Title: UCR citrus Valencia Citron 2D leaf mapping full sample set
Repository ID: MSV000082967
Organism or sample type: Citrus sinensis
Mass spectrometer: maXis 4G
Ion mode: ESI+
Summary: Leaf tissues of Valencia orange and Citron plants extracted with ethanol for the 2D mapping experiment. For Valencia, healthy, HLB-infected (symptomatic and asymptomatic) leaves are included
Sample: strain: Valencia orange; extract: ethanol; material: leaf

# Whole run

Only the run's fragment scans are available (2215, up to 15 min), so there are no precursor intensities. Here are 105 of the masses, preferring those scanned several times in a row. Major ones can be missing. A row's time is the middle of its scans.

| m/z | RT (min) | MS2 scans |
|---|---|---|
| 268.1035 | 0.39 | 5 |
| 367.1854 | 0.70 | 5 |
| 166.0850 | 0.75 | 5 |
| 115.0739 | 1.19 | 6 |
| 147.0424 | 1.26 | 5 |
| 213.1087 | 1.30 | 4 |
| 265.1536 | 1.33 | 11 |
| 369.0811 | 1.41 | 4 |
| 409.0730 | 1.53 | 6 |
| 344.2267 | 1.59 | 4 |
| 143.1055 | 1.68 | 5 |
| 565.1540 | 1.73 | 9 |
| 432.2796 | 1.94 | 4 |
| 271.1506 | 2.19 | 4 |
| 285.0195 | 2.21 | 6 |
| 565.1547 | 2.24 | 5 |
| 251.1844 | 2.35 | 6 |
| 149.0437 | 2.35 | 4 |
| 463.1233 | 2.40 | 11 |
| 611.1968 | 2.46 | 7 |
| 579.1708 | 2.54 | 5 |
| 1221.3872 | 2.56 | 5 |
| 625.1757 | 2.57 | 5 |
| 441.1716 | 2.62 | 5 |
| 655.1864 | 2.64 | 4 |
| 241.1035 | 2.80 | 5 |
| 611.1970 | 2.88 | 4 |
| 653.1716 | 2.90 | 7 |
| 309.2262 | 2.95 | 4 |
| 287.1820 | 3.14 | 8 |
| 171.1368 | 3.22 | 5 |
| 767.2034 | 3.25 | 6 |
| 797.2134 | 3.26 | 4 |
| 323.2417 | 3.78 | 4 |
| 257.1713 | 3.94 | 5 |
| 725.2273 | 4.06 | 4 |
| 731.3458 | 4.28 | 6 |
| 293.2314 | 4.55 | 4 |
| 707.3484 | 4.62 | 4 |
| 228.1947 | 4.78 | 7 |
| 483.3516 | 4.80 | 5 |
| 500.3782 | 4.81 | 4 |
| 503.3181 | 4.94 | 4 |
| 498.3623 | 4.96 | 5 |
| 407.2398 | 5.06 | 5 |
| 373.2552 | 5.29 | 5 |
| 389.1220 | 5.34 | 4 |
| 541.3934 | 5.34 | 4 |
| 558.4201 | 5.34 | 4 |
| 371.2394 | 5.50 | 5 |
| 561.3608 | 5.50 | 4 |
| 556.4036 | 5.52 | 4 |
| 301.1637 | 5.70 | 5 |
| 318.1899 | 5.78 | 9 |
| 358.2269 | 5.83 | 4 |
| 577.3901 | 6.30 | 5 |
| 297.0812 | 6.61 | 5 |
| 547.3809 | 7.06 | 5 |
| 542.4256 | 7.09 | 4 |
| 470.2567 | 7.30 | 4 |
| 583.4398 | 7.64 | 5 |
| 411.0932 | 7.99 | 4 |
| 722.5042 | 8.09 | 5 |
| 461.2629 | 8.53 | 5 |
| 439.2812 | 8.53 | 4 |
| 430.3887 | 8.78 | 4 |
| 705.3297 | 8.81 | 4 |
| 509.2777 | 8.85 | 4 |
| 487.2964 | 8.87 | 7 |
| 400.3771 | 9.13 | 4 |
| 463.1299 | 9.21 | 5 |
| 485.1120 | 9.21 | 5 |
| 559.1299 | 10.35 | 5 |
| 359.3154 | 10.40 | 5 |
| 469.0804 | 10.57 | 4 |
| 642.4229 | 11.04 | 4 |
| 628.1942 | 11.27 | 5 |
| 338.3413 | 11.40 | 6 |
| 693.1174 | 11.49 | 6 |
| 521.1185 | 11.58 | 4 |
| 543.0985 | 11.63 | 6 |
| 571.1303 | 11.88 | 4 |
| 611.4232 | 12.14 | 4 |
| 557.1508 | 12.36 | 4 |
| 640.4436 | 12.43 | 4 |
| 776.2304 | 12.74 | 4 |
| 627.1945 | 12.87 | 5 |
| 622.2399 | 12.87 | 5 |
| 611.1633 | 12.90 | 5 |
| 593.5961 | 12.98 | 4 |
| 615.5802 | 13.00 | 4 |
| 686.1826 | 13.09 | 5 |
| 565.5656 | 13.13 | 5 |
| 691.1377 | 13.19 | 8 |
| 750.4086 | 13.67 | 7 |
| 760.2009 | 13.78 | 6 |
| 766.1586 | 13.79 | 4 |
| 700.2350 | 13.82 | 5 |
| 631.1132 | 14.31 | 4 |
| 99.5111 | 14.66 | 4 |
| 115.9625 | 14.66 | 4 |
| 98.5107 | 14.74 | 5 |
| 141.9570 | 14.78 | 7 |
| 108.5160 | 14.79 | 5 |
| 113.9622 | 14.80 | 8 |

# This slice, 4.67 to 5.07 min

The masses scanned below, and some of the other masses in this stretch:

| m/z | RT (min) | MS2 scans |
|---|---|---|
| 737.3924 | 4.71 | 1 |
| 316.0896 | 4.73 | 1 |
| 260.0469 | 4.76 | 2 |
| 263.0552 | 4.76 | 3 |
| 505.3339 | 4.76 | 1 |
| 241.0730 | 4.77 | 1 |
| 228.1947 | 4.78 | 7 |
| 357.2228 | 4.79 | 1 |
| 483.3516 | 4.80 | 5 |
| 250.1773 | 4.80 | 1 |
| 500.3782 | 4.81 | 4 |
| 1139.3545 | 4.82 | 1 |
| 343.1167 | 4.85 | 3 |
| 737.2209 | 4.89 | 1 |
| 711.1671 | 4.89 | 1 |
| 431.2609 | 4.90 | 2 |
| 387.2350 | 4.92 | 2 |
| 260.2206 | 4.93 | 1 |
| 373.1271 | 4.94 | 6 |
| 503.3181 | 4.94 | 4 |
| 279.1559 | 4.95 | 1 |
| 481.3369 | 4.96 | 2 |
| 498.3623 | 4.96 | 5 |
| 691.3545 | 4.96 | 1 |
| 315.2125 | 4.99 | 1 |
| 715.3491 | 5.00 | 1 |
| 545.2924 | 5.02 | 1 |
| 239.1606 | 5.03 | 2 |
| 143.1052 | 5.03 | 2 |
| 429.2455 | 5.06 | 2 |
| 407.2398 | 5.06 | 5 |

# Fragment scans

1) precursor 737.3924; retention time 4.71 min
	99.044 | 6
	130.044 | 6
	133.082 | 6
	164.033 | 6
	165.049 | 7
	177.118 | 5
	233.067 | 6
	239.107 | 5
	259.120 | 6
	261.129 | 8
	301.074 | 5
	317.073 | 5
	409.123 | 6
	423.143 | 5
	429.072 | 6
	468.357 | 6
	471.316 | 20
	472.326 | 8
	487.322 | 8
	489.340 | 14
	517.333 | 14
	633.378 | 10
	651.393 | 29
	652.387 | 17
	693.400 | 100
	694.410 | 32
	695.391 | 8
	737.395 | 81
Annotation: Ion formula probably C43H53N4O7+.
Peak assignments: 99.044 = C5H7O2+; 165.049 = C4H9N2O5+; 233.067 = C10H9N4O3+; 239.107 = C16H15O2+; 317.073 = C15H13N2O6+; 429.072 = C23H13N2O7+; 468.357 = C29H46N3O2+; 489.340 = C27H45N4O4+; 651.393 = C40H51N4O4+; 693.400 = C42H53N4O5+; 737.395 = precursor

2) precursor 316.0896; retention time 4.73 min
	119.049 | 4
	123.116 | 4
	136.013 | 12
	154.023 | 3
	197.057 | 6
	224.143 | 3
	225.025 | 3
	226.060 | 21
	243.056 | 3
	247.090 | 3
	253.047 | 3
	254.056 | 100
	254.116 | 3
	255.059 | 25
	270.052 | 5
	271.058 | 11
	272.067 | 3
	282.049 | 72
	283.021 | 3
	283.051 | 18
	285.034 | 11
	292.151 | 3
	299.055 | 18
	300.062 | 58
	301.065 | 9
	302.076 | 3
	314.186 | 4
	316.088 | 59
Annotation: Composition C17H15O6+; not identified further. What was isolated is the M+1 isotope of that ion.

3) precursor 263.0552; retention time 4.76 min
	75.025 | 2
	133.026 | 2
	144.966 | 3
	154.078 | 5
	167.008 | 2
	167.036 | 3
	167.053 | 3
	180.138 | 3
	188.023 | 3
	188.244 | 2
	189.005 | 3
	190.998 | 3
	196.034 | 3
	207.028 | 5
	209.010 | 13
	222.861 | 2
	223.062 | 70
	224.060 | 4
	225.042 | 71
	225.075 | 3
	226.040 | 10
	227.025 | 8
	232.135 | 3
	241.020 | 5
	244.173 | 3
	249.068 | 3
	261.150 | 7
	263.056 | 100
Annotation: Reads as siloxane background ion.

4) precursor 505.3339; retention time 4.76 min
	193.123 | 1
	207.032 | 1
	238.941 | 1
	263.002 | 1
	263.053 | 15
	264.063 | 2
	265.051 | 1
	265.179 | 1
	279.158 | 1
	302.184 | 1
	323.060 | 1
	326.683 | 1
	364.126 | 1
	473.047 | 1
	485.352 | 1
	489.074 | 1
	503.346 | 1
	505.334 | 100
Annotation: Ion formula probably C24H50NaO9+. This ion alone may not settle the call.

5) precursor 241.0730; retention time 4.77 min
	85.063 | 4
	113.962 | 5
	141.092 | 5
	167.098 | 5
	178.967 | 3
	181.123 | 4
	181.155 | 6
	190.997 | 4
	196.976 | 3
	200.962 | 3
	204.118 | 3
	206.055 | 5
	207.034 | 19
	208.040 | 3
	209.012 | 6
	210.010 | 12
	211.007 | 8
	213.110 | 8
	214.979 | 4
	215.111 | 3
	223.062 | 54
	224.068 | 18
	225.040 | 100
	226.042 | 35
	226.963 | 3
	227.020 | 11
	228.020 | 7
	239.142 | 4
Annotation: Reads as siloxane background ion.

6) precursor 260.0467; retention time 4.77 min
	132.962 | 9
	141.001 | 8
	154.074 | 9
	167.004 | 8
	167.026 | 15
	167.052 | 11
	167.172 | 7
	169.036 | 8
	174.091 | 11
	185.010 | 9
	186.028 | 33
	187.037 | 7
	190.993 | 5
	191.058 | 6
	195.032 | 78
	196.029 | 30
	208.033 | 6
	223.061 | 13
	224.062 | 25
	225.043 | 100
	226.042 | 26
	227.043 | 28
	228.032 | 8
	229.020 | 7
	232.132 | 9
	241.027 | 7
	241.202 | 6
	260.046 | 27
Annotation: Ion formula probably C12H10N3O2S+. A better scan would help confirm this. Much of the strong signal is not assigned to this ion.

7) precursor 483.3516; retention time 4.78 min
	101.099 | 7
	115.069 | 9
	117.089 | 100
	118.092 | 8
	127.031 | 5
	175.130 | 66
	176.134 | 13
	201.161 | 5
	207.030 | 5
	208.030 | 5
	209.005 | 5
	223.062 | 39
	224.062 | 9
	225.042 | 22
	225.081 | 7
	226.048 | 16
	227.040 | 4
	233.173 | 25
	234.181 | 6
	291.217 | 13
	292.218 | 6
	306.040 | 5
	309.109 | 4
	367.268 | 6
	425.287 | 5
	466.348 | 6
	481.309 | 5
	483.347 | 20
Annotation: Composition C24H51O9+; not identified further. Much of the strong signal is not assigned to this ion.

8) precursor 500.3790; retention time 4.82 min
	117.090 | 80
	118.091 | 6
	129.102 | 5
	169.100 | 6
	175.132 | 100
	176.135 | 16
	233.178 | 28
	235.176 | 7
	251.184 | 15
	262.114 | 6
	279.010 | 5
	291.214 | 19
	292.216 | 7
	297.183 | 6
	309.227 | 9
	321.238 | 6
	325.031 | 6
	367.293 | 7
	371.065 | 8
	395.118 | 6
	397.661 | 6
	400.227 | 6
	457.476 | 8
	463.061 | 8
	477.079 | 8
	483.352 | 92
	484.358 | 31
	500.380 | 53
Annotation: Composition C24H54NO9+; not identified further. Class: Organooxygen compounds.
Peak assignments: 117.090 = C6H13O2+; 169.100 = C13H13+; 175.132 = C9H19O3+; 251.184 = C12H27O5+; 309.227 = C15H33O6+; 483.352 = C24H51O9+; 500.380 = precursor

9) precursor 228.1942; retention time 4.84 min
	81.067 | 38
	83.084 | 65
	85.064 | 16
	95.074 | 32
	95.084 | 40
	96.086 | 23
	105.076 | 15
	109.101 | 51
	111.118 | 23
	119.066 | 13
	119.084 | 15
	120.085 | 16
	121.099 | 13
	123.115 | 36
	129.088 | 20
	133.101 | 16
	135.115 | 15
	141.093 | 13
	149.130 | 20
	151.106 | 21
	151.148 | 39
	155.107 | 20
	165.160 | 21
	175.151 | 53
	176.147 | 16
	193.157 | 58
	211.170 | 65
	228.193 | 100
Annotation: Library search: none. No formula scored well. Neutral losses: H2O + NH3 to 193.157. By mass alone: 151.148 C11H19+, 109.101 C8H13+.

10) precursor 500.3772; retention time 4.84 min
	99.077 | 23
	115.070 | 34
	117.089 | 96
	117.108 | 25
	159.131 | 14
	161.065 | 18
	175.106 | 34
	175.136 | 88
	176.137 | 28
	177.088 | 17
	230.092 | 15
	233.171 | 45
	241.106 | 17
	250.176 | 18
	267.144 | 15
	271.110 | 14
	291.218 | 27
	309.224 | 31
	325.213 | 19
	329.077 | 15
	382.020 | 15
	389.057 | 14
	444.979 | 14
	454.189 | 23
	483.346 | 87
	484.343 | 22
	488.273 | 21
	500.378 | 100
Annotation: Ion formula probably C24H54NO9+. A better scan would help confirm this.

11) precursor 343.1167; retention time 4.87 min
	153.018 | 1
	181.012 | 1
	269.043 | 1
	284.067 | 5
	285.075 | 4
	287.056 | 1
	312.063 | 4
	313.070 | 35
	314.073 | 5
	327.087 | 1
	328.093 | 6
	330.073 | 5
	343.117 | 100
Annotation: C19H18O6, [M+H]+: 6-Demethoxytangeretin or an isomer (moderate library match). COc1ccc(-c2cc(=O)c3c(OC)cc(OC)c(OC)c3o2)cc1. (Phenylpropanoids and polyketides / Flavonoids).
Peak assignments: 153.018 = C7H5O4+; 181.012 = C8H5O5+; 285.075 = C16H13O5+; 313.070 = C17H13O6+; 327.087 = C18H15O6+; 343.117 = precursor

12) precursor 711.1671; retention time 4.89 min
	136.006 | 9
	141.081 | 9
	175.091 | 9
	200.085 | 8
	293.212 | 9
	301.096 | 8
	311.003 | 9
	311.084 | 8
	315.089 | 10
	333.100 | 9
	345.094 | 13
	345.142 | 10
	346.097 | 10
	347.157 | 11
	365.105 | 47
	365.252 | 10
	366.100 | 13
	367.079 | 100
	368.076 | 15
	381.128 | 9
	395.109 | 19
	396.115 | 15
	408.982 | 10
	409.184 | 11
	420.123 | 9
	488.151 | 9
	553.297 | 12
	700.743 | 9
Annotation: Ion C36H32NaO14+, likely [2M+Na]+ of C18H16O7; structure open. This ion alone may not settle the call.
Peak assignments: 311.003 = C12H7O10+; 315.089 = C10H19O11+; 345.142 = C21H22NaO3+

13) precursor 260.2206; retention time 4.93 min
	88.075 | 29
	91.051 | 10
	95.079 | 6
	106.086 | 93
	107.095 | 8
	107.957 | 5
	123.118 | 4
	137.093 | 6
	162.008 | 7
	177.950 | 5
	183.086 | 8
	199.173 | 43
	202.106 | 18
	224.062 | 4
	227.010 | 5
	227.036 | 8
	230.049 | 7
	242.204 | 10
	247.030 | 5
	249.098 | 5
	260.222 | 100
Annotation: Ion C14H30NO3+, likely [M+H]+ of C14H29NO3; structure open. Class: Fatty Acyls.
Possible structures for C14H29NO3 [M+H]+ (probability): N,N-bis(2-hydroxyethyl)decanamide, CCCCCCCCCC(=O)N(CCO)CCO: 0.44; other: 0.56
Peak assignments: 88.075 = C4H10NO+; 106.086 = C4H12NO2+; 123.118 = C9H15+; 260.222 = precursor

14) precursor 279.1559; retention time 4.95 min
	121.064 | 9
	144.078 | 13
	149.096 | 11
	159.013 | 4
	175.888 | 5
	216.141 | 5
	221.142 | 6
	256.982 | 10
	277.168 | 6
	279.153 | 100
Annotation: Ion formula probably C14H24NaO4+. This ion alone may not settle the call.

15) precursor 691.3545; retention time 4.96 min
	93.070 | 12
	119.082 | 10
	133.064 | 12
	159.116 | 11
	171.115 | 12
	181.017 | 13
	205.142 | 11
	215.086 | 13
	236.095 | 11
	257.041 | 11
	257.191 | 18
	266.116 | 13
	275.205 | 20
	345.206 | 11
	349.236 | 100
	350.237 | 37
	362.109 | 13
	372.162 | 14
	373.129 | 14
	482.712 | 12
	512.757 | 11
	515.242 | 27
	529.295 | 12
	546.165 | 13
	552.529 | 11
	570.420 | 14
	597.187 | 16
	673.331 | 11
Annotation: Ion formula probably C33H55O15+.
Possible structures for C33H54O15 [M+H]+ (probability): CCC=CCC1C(=O)C=CC1CCCCCCCC(=O)OC(CO)COC1OC(COC2OC(CO)C(O)C(O)C2O)C(O)C(O)C1O: 0.14; other: 0.86
Peak assignments: 93.070 = C7H9+; 133.064 = C9H9O+; 159.116 = C12H15+; 171.115 = C13H15+; 205.142 = C10H21O4+; 215.086 = C17H11+; 257.191 = C18H25O+; 345.206 = C21H29O4+; 349.236 = C21H33O4+; 373.129 = C20H21O7+; 529.295 = C27H45O10+

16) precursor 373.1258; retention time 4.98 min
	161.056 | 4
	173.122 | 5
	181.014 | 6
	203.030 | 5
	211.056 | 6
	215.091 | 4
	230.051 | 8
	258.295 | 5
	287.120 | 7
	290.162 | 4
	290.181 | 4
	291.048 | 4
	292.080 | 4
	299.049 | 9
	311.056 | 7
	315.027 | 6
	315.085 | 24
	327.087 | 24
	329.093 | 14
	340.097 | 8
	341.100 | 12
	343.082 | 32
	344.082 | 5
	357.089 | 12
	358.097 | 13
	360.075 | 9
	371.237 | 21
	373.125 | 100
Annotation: Ion formula probably C20H21O7+.

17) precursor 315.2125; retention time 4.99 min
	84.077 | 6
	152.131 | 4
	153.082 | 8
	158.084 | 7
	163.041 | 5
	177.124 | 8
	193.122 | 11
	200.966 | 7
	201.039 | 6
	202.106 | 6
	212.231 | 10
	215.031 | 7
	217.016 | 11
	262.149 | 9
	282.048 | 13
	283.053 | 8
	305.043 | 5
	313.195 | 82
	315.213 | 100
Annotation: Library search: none. No formula scored well.

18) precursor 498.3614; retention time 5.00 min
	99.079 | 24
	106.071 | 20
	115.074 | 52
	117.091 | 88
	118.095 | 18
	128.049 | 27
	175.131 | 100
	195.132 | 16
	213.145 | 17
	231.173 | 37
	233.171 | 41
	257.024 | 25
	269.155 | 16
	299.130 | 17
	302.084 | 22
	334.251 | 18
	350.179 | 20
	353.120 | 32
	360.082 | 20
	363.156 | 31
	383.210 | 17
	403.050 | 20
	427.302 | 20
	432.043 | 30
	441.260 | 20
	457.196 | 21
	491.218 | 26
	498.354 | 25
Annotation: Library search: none. Ranked ion formulas (unconfirmed): C28H52NO4S+ 0.16.

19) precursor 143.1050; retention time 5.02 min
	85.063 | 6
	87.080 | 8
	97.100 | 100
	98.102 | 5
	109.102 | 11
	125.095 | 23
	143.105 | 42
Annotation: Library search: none. No formula scored well. Neutral losses: H2O to 125.095, CH2O2 to 97.100. By mass alone: 97.100 C7H13+.

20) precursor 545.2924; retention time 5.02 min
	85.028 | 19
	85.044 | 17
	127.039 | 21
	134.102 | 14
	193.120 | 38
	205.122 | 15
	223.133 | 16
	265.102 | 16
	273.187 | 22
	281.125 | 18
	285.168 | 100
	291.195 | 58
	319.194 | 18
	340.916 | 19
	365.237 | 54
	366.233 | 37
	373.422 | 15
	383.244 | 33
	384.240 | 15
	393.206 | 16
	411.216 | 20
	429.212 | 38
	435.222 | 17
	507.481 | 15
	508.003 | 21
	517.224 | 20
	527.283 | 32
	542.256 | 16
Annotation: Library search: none. No formula scored well. Neutral losses: H2O to 527.283. By mass alone: 85.028 C4H5O2+.

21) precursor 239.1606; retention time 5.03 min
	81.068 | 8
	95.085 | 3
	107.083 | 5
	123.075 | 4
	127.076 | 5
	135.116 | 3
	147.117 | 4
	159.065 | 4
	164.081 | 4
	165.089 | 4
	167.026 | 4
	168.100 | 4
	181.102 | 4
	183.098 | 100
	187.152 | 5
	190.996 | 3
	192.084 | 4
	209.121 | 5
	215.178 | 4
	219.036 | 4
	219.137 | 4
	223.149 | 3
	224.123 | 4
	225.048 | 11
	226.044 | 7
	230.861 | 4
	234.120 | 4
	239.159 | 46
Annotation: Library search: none. No formula scored well. Neutral losses: C4H8 to 183.098.

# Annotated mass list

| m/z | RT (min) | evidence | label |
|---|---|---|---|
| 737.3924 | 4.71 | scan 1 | tentatively C43H53N4O7+ |
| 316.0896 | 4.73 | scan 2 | perhaps an isotope peak of C17H15O6+ |
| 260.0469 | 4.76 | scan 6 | tentatively C12H10N3O2S+ (the spectrum may be mixed) |
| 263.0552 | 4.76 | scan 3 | probably a siloxane background ion |
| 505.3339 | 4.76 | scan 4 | tentatively C24H50NaO9+ |
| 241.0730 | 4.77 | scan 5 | probably a siloxane background ion |
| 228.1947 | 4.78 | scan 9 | unknown |
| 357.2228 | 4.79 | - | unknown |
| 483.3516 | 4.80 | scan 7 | probably C24H51O9+ (the spectrum may be mixed) |
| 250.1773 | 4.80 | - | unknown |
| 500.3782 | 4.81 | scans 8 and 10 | C24H54NO9+ |
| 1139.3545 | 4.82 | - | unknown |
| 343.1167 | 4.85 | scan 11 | tentatively 6-Demethoxytangeretin or an isomer, C19H18O6 [M+H]+ |
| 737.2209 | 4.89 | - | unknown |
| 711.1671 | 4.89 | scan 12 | probably C18H16O7 [2M+Na]+ |
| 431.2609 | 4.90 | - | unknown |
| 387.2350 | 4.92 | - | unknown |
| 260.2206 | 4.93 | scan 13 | probably C14H29NO3 [M+H]+ |
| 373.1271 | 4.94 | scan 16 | tentatively C20H21O7+ |
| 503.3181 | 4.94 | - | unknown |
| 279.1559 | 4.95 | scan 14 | tentatively C14H24NaO4+ |
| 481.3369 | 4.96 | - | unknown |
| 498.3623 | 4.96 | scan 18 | unknown |
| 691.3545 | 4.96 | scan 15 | tentatively C33H55O15+ |
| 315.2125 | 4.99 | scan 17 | unknown |
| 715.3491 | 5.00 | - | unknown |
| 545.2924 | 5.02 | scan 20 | unknown |
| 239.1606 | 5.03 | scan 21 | unknown |
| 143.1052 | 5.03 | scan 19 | unknown |
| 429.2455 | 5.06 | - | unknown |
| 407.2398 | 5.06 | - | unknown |